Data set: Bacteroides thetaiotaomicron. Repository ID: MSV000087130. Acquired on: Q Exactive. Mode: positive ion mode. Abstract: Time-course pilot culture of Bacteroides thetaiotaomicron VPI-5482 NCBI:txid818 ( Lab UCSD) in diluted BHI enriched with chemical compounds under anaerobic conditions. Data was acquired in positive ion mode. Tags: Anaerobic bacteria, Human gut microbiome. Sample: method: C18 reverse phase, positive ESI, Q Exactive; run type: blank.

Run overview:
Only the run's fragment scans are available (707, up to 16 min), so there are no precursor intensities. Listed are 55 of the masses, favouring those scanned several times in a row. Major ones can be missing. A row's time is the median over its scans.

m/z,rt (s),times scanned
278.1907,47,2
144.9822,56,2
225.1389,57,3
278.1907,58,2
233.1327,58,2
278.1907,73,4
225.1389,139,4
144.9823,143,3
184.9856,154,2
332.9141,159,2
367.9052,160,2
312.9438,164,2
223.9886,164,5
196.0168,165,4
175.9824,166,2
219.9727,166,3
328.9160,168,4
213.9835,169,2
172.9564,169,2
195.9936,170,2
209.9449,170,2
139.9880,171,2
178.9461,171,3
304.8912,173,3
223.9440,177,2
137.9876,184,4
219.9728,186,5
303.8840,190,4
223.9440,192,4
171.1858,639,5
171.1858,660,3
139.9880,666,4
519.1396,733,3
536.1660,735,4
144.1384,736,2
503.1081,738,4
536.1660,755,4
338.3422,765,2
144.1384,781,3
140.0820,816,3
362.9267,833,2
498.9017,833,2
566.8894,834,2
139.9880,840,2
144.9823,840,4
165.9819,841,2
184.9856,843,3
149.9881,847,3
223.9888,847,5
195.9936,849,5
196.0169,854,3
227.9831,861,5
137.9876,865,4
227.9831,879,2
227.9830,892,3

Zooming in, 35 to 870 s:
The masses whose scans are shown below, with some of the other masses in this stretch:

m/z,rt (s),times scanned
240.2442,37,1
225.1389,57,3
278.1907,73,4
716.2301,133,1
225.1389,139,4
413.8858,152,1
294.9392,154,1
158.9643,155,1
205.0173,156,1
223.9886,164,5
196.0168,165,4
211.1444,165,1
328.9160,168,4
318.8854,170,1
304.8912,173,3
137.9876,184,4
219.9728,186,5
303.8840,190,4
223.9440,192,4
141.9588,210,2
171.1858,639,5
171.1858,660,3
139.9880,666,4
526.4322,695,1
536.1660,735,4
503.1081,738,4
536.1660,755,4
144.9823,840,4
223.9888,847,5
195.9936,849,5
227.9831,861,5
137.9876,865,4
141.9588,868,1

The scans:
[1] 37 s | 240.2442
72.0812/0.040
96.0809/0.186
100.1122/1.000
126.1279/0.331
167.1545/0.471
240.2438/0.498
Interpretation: C14H30N3+; most likely C14H29N3 as [M+H]+. No structure assigned. Confidence 0.76.
Annotated peaks:
- 72.0812 C4H10N+ loss of C10H20N2
- 96.0809 C6H10N+ loss of C8H20N2
- 100.1122 C6H14N+ loss of C8H16N2
- 126.1279 C8H16N+ loss of C6H14N2
- 167.1545 C10H19N2+ loss of C4H11N
- 240.2438 C14H30N3+ (precursor)

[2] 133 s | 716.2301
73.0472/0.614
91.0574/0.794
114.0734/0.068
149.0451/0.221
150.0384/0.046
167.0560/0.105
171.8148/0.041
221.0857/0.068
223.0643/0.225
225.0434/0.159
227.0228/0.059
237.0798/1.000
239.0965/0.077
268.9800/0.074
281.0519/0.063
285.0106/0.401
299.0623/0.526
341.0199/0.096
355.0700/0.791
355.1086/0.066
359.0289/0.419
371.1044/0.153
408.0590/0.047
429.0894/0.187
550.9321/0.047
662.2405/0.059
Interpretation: Reads as siloxane background ion. Confidence 0.95.

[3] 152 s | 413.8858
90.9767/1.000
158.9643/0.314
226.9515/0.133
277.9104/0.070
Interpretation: Reads as inorganic or metal-containing ion. Confidence 0.80.

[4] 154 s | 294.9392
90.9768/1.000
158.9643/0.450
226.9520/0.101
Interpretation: Reads as salt cluster ion. Confidence 0.80.

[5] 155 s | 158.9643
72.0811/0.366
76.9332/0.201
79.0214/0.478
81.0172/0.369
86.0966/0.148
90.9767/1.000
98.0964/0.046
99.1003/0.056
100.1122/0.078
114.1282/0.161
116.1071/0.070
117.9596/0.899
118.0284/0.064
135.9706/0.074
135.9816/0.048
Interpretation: No annotation.

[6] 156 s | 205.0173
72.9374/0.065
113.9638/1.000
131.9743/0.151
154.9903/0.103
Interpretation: Reads as inorganic or metal-containing ion. Confidence 0.80.

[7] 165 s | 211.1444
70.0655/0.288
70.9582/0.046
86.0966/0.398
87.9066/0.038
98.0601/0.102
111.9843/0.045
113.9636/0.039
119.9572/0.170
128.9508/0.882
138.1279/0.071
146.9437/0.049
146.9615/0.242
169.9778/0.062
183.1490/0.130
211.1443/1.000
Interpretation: C11H19N2O2+; most likely C11H18N2O2 as [M+H]+. No structure assigned.

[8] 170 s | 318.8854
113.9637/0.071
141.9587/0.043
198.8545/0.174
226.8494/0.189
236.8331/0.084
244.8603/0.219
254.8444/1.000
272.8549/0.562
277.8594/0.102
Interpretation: Reads as inorganic or metal-containing ion. Confidence 0.80.

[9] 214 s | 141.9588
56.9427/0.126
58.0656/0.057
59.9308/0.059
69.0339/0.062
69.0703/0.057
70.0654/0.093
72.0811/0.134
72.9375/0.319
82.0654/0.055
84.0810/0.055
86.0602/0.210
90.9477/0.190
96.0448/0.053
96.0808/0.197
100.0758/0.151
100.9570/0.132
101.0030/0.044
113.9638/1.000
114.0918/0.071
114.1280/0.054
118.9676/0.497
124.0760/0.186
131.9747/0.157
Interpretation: Probably not a sample metabolite as such: chromium adduct ion, CrC2H4NO3+. Confidence 0.67.

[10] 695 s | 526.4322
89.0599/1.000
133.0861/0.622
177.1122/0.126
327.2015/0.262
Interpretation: C27H60NO8+; most likely C27H56O8 as [M+NH4]+. No structure assigned. Confidence 0.89. Likely class: Organooxygen compounds.
Ranked candidates for C27H56O8 [M+NH4]+:
- CCCCCCCCCCCCCOCCOCCOCCOCCOCCOCCOCCO: 0.18
- CCCCCCCCCCCC(C)OCCOCCOCCOCCOCCOCCOCCO (in silico): 0.06
- none of these: 0.76
Annotated peaks:
- 327.2015 C14H31O8+ loss of C13H29N

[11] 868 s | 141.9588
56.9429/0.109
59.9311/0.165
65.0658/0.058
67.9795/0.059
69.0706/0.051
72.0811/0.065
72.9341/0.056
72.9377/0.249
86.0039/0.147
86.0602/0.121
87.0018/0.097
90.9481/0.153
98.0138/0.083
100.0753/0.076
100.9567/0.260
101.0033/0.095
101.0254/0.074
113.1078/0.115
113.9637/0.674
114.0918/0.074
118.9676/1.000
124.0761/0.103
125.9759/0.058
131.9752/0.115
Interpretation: Reads as inorganic or metal-containing ion. Confidence 0.80.

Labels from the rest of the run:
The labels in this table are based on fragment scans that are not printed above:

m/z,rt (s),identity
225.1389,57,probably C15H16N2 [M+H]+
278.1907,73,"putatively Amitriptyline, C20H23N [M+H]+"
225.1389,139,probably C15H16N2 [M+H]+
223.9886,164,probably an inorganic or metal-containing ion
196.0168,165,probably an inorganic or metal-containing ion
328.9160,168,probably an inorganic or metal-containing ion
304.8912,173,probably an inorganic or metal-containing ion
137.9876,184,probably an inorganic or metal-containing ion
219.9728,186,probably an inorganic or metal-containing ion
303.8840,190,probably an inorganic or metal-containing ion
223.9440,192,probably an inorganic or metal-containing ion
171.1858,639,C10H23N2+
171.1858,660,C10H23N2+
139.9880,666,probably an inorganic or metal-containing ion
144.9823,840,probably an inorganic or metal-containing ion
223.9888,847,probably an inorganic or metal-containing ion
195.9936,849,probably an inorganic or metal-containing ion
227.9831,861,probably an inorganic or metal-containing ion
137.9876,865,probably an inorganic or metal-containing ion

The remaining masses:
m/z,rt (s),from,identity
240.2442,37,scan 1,probably C14H29N3 [M+H]+
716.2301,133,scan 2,probably a siloxane background ion
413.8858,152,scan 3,probably an inorganic or metal-containing ion
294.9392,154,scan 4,probably a salt cluster ion
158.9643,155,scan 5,no label
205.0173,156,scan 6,probably an inorganic or metal-containing ion
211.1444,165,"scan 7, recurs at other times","probably C11H18N2O2 [M+H]+ (perhaps background, or a peak's tail)"
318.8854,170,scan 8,probably an inorganic or metal-containing ion
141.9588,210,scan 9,probably a chromium adduct ion
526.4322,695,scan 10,"probably C27H56O8 [M+NH4]+, in a PEG-type series, so probably a contaminant"
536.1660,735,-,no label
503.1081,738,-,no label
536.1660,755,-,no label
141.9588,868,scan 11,probably an inorganic or metal-containing ion